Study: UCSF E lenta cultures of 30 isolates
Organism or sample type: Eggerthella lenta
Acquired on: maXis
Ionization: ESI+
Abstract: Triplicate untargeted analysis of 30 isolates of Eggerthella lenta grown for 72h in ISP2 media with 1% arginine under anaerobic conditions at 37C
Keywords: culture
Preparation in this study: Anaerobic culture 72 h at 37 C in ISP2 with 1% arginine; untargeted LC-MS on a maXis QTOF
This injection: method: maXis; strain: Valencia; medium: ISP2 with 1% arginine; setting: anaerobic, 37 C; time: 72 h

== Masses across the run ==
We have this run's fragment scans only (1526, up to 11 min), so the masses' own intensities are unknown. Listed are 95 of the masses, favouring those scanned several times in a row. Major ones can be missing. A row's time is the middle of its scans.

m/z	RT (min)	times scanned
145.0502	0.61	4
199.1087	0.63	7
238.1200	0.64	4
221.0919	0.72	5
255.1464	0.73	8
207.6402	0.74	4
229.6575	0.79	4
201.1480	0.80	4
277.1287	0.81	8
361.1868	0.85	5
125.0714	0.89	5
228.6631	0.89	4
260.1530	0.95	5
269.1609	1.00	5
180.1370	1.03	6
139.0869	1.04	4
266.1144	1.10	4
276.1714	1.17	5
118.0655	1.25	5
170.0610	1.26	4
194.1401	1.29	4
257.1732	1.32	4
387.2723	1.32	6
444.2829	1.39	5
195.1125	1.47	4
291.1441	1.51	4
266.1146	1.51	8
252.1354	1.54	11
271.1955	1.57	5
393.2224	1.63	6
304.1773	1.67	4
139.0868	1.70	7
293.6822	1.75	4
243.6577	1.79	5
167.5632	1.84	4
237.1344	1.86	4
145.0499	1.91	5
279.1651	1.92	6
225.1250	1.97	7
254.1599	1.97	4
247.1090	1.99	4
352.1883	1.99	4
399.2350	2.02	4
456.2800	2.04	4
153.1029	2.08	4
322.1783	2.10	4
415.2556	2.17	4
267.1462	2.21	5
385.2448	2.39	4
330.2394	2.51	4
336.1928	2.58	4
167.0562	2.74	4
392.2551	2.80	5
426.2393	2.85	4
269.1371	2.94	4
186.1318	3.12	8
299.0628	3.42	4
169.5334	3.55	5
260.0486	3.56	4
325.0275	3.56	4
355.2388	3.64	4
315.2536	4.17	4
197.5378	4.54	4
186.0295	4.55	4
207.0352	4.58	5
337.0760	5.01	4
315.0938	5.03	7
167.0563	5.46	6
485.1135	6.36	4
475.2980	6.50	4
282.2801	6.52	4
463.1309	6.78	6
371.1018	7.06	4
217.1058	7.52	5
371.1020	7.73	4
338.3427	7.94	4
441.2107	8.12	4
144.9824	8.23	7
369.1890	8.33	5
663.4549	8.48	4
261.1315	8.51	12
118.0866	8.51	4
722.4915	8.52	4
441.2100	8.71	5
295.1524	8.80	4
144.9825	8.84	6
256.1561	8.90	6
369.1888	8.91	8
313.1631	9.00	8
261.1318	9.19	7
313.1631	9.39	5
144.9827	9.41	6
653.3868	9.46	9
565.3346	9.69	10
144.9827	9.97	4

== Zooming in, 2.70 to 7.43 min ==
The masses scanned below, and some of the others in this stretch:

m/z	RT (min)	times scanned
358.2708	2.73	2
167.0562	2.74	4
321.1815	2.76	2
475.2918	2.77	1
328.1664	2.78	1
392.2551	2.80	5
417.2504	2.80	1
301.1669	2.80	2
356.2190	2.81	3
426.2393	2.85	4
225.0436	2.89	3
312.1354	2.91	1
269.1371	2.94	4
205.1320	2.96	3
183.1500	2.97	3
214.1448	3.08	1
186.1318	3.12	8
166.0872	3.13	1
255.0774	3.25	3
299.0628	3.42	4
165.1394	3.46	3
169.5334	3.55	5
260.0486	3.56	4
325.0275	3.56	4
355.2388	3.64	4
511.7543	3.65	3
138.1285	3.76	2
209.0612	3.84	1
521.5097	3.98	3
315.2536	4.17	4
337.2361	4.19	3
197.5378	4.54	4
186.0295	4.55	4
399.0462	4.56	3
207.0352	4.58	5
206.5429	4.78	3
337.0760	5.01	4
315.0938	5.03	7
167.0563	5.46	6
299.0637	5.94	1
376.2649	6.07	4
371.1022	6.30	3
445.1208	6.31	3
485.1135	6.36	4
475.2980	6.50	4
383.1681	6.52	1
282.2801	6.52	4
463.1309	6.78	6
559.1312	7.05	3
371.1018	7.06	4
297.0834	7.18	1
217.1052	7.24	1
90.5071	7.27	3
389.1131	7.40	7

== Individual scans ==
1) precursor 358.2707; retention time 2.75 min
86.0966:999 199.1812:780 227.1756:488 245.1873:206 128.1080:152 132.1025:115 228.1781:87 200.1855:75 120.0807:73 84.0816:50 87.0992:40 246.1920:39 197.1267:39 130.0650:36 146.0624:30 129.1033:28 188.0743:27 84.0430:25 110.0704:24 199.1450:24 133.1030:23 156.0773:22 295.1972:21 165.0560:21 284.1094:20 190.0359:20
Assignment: Ion C18H36N3O4+, likely [M+H]+ of C18H35N3O4; structure open. Estimated probability 0.95.
Peaks: 245.1873 C12H25N2O3+; 227.1756 C12H23N2O2+; 199.1812 C11H23N2O+; 132.1025 C6H14NO2+; 128.1080 C7H14NO+; 120.0807 C8H10N+; 86.0966 C5H12N+; 84.0816 C5H10N+
Possible structures for C18H35N3O4 [M+H]+ (probability): Leu-leu-leu, CC(C)CC(N)C(=O)NC(CC(C)C)C(=O)NC(CC(C)C)C(=O)O (15%); Ile-Ile-Ile, CCC(C)C(N)C(=O)NC(C(=O)NC(C(=O)O)C(C)CC)C(C)CC (4%); something else (81%)

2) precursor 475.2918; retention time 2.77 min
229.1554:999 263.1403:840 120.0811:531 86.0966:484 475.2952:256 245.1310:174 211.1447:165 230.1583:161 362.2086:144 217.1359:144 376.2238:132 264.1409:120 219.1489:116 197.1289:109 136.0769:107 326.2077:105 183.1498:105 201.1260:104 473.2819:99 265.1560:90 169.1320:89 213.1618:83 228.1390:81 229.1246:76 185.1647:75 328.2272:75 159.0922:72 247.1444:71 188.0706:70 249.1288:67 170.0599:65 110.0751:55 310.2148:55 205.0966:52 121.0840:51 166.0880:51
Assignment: Best ion formula, uncertain: C25H39N4O5+. Estimated probability 0.69.
Peaks: 475.2952 C25H39N4O5+ precursor; 376.2238 C20H30N3O4+; 362.2086 C19H28N3O4+; 328.2272 C21H30NO2+; 326.2077 C16H28N3O4+; 265.1560 C14H21N2O3+; 263.1403 C14H19N2O3+; 249.1288 C18H17O+; 247.1444 C14H19N2O2+; 229.1554 C11H21N2O3+; 228.1390 C15H18NO+; 219.1489 C13H19N2O+; 211.1447 C11H19N2O2+; 205.0966 C11H13N2O2+; 201.1260 C12H15N3+•; 197.1289 C10H17N2O2+; 188.0706 C11H10NO2+; 185.1647 C10H21N2O+; 183.1498 C10H19N2O+; 170.0599 C11H8NO+; 159.0922 C10H11N2+; 136.0769 C8H10NO+; 120.0811 C8H10N+; 86.0966 C5H12N+

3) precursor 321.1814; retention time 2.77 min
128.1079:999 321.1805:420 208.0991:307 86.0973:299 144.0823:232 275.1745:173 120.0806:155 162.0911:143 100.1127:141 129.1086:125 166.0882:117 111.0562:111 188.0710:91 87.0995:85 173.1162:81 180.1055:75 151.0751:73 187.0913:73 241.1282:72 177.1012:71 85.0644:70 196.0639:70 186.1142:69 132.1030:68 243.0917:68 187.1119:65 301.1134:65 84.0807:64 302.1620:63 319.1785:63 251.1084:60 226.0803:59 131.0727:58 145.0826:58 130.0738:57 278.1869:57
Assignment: Ion C17H25N2O4+, likely [M+H]+ of C17H24N2O4; structure open. Estimated probability 0.81.
Peaks: 275.1745 C16H23N2O2+; 208.0991 C14H12N2+•; 188.0710 C11H10NO2+; 187.1119 C13H15O+; 162.0911 C10H12NO+; 151.0751 C9H11O2+; 132.1030 C6H14NO2+; 128.1079 C7H14NO+; 120.0806 C8H10N+; 111.0562 C5H7N2O+; 100.1127 C6H14N+; 86.0973 C5H12N+; 85.0644 C5H9O+; 84.0807 C5H10N+
Possible structures for C17H24N2O4 [M+H]+ (probability): CC(=O)NC(CC(C)C)C(=O)NC(Cc1ccccc1)C(=O)O (15%); CC(=O)NC(Cc1ccccc1)C(=O)NC(CC(C)C)C(=O)O (5%); CC(C)CC(NCC=O)C(=O)NC(Cc1ccccc1)C(=O)O (3%); CC(C)CC(C(=O)NC(Cc1ccccc1)C(=O)O)N(C)C=O (3%); something else (74%)

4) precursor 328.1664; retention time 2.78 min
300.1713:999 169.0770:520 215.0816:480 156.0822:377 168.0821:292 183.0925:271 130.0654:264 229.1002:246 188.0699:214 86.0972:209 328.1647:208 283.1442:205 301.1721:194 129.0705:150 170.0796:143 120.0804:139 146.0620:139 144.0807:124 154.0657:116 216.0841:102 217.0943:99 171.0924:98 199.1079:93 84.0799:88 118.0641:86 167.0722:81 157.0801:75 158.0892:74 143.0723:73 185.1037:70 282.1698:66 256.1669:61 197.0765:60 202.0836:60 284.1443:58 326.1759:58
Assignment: Ion C18H22N3O3+, likely [M+H]+ of C18H21N3O3; structure open. Estimated probability 0.80.
Peaks: 328.1647 C18H22N3O3+ precursor; 300.1713 C17H22N3O2+; 283.1442 C17H19N2O2+; 215.0816 C12H11N2O2+; 199.1079 C9H15N2O3+; 188.0699 C11H10NO2+; 183.0925 C12H11N2+; 171.0924 C11H11N2+; 169.0770 C11H9N2+; 168.0821 C12H10N+; 154.0657 C11H8N+; 144.0807 C10H10N+; 130.0654 C9H8N+; 129.0705 C10H9+; 120.0804 C8H10N+; 86.0972 C5H12N+
Possible structures for C18H21N3O3 [M+H]+ (probability): CC(C)C1NCC2c3[nH]c4ccccc4c3CC(C(=O)O)N2C1=O (in silico) (12%); something else (88%)

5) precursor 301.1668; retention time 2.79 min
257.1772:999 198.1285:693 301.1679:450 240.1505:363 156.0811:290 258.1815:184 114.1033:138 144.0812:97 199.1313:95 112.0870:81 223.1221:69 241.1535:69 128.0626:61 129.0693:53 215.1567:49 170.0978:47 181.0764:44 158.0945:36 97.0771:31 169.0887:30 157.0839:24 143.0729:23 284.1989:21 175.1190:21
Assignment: Best ion formula, uncertain: C16H21N4O2+. Estimated probability 0.58.
Peaks: 301.1679 C16H21N4O2+ precursor; 257.1772 C15H21N4+; 240.1505 C15H18N3+; 223.1221 C15H15N2+; 198.1285 C14H16N+; 181.0764 C12H9N2+; 170.0978 C12H12N+; 156.0811 C11H10N+; 144.0812 C10H10N+; 129.0693 C10H9+; 114.1033 C5H12N3+; 112.0870 C5H10N3+

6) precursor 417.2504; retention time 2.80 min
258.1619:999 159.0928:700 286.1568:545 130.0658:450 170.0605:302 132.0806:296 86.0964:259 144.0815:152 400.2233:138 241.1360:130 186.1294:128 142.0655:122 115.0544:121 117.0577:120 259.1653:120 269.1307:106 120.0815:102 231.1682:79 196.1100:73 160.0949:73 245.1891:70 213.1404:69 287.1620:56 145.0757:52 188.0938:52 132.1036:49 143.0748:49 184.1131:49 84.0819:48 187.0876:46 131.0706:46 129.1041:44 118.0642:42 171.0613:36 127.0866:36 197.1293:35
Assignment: Tentatively CCC(C)C(NC(=O)C(NC(=O)C(N)Cc1c[nH]c2ccccc12)C(C)C)C(=O)O or a related isomer (C22H32N4O4, [M+H]+). Estimated probability 0.52.
Peaks: 400.2233 C22H30N3O4+; 269.1307 C16H17N2O2+; 213.1404 C14H17N2+; 187.0876 C11H11N2O+; 184.1131 C13H14N+; 170.0605 C11H8NO+; 159.0928 C10H11N2+; 145.0757 C9H9N2+; 144.0815 C10H10N+; 142.0655 C10H8N+; 132.0806 C9H10N+; 130.0658 C9H8N+; 120.0815 C8H10N+; 117.0577 C8H7N+•; 115.0544 C9H7+; 86.0964 C5H12N+; 84.0819 C5H10N+
Possible structures for C22H32N4O4 [M+H]+ (probability): CCC(C)C(NC(=O)C(NC(=O)C(N)Cc1c[nH]c2ccccc12)C(C)C)C(=O)O (37%); CC(C)CC(NC(=O)C(NC(=O)C(N)Cc1c[nH]c2ccccc12)C(C)C)C(=O)O (17%); something else (46%)

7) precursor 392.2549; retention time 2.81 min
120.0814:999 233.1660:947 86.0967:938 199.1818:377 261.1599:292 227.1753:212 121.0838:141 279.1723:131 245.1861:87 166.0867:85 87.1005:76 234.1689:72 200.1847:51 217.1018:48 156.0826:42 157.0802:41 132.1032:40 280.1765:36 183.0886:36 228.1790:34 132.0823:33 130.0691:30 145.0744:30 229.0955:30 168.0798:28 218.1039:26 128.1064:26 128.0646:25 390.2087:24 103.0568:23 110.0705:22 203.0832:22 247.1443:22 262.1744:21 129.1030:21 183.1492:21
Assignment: Ion C21H34N3O4+, likely [M+H]+ of C21H33N3O4; structure open. Estimated probability 0.97. Class: Polypeptides.
Peaks: 279.1723 C15H23N2O3+; 261.1599 C15H21N2O2+; 245.1861 C12H25N2O3+; 233.1660 C14H21N2O+; 227.1753 C12H23N2O2+; 199.1818 C11H23N2O+; 166.0867 C9H12NO2+; 120.0814 C8H10N+; 86.0967 C5H12N+
Possible structures for C21H33N3O4 [M+H]+ (probability): Leu-Leu-Phe, CC(C)CC(N)C(=O)NC(CC(C)C)C(=O)NC(Cc1ccccc1)C(=O)O (14%); Ile-Leu-Phe, CCC(C)C(N)C(=O)NC(CC(C)C)C(=O)NC(Cc1ccccc1)C(=O)O (5%); Ile-Ile-Phe, CCC(C)C(N)C(=O)NC(C(=O)NC(Cc1ccccc1)C(=O)O)C(C)CC (4%); Leu-Ile-Phe, CCC(C)C(NC(=O)C(N)CC(C)C)C(=O)NC(Cc1ccccc1)C(=O)O (3%); something else (74%)

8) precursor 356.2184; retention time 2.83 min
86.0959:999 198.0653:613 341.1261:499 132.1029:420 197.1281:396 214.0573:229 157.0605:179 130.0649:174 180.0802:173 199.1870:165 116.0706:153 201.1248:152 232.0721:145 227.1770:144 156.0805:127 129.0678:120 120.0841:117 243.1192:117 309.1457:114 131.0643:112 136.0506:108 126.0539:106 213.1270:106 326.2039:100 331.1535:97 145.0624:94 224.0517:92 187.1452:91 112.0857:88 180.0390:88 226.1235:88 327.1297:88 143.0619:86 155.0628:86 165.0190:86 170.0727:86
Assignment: Composition C17H30N3O5+; not identified further. This scan alone may not settle the call. Estimated probability 0.96.
Peaks: 227.1770 C12H23N2O2+; 226.1235 C15H16NO+; 213.1270 C15H17O+; 201.1248 C9H17N2O3+; 197.1281 C10H17N2O2+; 187.1452 C9H19N2O2+; 180.0802 C13H10N+; 165.0190 C8H5O4+; 157.0605 C6H9N2O3+; 156.0805 C11H10N+; 136.0506 C6H6N3O+; 132.1029 C6H14NO2+; 130.0649 C9H8N+; 116.0706 C5H10NO2+; 86.0959 C5H12N+

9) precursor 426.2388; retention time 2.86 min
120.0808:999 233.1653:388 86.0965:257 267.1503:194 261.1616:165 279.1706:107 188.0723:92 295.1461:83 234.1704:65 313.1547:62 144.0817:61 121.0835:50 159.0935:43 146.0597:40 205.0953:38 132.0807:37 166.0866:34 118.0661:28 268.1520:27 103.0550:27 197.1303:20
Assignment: Ion C24H32N3O4+, likely [M+H]+ of C24H31N3O4; structure open. Estimated probability 0.97. Class: Polypeptides.
Peaks: 313.1547 C18H21N2O3+; 295.1461 C18H19N2O2+; 279.1706 C15H23N2O3+; 267.1503 C17H19N2O+; 261.1616 C15H21N2O2+; 233.1653 C14H21N2O+; 146.0597 C9H8NO+; 144.0817 C10H10N+; 120.0808 C8H10N+; 86.0965 C5H12N+
Possible structures for C24H31N3O4 [M+H]+ (probability): Phe-Leu-Phe, CC(C)CC(NC(=O)C(N)Cc1ccccc1)C(=O)NC(Cc1ccccc1)C(=O)O (25%); Leu-Phe-Phe, CC(C)CC(N)C(=O)NC(Cc1ccccc1)C(=O)NC(Cc1ccccc1)C(=O)O (14%); Phe-Phe-Leu, CC(C)CC(NC(=O)C(Cc1ccccc1)NC(=O)C(N)Cc1ccccc1)C(=O)O (4%); Phe-Ile-Phe, CCC(C)C(NC(=O)C(N)Cc1ccccc1)C(=O)NC(Cc1ccccc1)C(=O)O (3%); something else (54%)

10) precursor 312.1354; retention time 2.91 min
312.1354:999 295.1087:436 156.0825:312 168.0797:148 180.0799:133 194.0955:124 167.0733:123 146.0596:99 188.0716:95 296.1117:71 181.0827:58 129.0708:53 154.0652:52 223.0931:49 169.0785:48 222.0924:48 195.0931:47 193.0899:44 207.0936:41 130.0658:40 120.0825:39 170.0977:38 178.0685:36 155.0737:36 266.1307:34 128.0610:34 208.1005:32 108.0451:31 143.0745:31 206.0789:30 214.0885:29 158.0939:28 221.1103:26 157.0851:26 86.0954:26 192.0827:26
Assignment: Ion C17H18N3O3+, likely [M+H]+ of C17H17N3O3; structure open. This scan alone may not settle the call. Estimated probability 0.75.
Peaks: 312.1354 C17H18N3O3+ precursor; 295.1087 C17H15N2O3+; 266.1307 C16H16N3O+; 222.0924 C15H12NO+; 195.0931 C13H11N2+; 193.0899 C14H11N+•; 188.0716 C11H10NO2+; 170.0977 C12H12N+; 167.0733 C12H9N+•; 154.0652 C11H8N+; 146.0596 C9H8NO+; 130.0658 C9H8N+; 129.0708 C10H9+; 108.0451 C6H6NO+

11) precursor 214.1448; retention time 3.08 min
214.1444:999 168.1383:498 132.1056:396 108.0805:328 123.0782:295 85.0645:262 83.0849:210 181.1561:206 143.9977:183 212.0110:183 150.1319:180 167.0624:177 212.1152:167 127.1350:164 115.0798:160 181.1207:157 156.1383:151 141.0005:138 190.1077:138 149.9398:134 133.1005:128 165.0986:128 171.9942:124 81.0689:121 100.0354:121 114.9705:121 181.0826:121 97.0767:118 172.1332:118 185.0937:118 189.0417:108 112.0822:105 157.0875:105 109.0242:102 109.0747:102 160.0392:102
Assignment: Ion C11H20NO3+, likely [M+H]+ of C11H19NO3; structure open. Some main peaks are unassigned, so the spectrum may be mixed.

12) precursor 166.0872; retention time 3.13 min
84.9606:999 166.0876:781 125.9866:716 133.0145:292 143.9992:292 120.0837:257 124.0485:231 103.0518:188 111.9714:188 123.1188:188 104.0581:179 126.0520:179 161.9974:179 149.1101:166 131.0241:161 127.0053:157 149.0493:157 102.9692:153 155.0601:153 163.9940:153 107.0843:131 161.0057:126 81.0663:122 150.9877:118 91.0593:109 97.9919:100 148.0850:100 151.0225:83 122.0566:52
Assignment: Composition C9H12NO2+; not identified further. This scan alone may not settle the call. Some main peaks are unassigned, so the spectrum may be mixed.

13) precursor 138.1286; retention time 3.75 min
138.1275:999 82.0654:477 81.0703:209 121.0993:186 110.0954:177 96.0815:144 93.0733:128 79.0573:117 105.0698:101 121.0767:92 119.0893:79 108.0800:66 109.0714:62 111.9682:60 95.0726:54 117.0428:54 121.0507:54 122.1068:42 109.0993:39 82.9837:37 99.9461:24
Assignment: Composition C9H16N+; not identified further. This scan alone may not settle the call.

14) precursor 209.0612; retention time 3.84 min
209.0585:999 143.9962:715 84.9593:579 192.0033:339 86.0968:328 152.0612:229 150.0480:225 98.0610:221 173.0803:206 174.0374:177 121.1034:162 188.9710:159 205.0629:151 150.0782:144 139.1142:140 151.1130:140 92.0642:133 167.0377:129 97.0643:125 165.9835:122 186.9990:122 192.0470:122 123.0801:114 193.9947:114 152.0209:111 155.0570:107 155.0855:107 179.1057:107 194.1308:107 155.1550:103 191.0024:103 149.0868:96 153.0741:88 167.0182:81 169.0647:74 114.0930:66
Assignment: Low-mass fragments fit 98.0610 C5H8NO+, 86.0968 C5H12N+. Often a marker: 86.0968 (leucine or isoleucine immonium); isomers are possible. Formula: undetermined. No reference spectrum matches.

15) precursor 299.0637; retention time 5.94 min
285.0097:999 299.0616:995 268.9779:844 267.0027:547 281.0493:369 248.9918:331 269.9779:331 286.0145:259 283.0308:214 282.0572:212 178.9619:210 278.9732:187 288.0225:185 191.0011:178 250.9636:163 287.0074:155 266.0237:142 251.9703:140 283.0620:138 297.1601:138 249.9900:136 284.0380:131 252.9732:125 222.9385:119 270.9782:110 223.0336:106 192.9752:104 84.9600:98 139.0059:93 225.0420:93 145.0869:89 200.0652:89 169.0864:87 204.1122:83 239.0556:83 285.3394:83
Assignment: Low-mass fragments fit 145.0869 C7H13O3+. Formula: undetermined. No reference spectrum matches.

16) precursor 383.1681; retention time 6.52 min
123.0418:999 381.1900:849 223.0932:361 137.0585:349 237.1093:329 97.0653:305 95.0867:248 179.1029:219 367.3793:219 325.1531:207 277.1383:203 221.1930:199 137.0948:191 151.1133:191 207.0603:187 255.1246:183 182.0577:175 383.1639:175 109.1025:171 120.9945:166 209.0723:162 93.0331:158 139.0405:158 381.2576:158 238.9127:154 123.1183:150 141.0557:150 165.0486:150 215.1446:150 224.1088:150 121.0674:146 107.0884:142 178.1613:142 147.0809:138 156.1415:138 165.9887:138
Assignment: Precursor loses C6H10O4 to 237.1093. Low-mass fragments fit 141.0557 C7H9O3+, 97.0653 C6H9O+, 95.0867 C7H11+. Formula: undetermined. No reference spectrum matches.

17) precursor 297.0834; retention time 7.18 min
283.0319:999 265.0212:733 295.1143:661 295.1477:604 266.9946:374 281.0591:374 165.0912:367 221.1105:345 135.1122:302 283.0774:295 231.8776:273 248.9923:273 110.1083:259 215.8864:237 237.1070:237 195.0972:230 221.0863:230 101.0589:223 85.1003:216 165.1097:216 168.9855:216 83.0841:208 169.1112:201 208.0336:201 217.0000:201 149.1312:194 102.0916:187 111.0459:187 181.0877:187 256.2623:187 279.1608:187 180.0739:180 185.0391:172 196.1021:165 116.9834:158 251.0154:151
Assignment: Best ion formula, uncertain: C12H13F3N2NaO2+. This scan alone may not settle the call. Some main peaks are unassigned, so the spectrum may be mixed.

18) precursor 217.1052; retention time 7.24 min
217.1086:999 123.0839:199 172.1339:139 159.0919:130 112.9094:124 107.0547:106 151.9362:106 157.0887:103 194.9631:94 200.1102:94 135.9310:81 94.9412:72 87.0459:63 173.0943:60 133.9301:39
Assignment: Formula: undetermined. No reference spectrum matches.

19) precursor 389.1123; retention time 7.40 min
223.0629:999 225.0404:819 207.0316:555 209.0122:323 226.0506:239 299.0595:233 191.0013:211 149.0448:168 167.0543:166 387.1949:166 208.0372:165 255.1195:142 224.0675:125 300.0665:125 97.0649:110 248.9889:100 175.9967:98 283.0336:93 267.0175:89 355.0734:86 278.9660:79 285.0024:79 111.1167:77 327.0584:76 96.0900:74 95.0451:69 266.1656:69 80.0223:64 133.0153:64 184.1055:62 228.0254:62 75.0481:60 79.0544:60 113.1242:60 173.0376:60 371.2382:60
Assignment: Reads as siloxane background ion. Estimated probability 0.85.

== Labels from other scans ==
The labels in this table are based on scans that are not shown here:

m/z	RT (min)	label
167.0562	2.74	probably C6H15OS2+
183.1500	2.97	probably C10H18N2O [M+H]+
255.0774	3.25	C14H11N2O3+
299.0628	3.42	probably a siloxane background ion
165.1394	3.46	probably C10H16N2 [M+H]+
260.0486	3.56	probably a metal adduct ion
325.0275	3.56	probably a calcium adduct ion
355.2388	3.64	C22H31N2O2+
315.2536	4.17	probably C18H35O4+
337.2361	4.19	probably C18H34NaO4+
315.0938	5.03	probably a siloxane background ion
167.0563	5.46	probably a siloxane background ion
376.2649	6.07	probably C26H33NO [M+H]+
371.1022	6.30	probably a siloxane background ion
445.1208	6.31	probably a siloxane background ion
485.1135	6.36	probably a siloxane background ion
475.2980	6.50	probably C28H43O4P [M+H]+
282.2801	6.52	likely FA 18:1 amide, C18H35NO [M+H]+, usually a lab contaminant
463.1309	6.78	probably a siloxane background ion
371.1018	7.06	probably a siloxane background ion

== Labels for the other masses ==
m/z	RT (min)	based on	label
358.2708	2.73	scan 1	probably C18H35N3O4 [M+H]+
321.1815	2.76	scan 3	probably C17H24N2O4 [M+H]+
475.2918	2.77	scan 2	tentatively C25H39N4O5+
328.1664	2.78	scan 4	probably C18H21N3O3 [M+H]+
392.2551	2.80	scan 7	probably C21H33N3O4 [M+H]+
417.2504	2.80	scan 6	tentatively CCC(C)C(NC(=O)C(NC(=O)C(N)Cc1c[nH]c2ccccc12)C(C)C)C(=O)O or an isomer, C22H32N4O4 [M+H]+
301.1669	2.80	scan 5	tentatively C16H21N4O2+
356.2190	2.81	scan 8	probably C17H30N3O5+
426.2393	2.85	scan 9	probably C24H31N3O4 [M+H]+
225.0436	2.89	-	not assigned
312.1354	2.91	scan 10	probably C17H17N3O3 [M+H]+
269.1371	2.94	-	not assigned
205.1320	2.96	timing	probably [M+Na]+ of the molecule that gives 183.1500 (C10H18N2O)
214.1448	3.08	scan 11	probably C11H19NO3 [M+H]+ (the spectrum may be mixed)
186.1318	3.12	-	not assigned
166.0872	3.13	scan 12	probably C9H12NO2+ (the spectrum may be mixed)
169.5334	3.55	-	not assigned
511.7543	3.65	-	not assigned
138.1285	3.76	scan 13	probably C9H16N+
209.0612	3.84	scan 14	not assigned
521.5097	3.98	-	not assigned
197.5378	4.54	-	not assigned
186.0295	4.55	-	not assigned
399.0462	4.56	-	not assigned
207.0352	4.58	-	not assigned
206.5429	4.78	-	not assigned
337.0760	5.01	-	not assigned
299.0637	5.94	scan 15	not assigned
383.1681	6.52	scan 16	not assigned
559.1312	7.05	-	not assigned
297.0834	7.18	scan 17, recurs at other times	tentatively C12H13F3N2NaO2+ (the spectrum may be mixed) (perhaps background, or a peak's tail)
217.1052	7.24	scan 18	not assigned
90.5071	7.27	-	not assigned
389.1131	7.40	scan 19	probably a siloxane background ion

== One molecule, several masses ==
- At 2.97 min, 2 masses probably come from one molecule, C10H18N2O: 183.1500 [M+H]+ and 205.1320 [M+Na]+.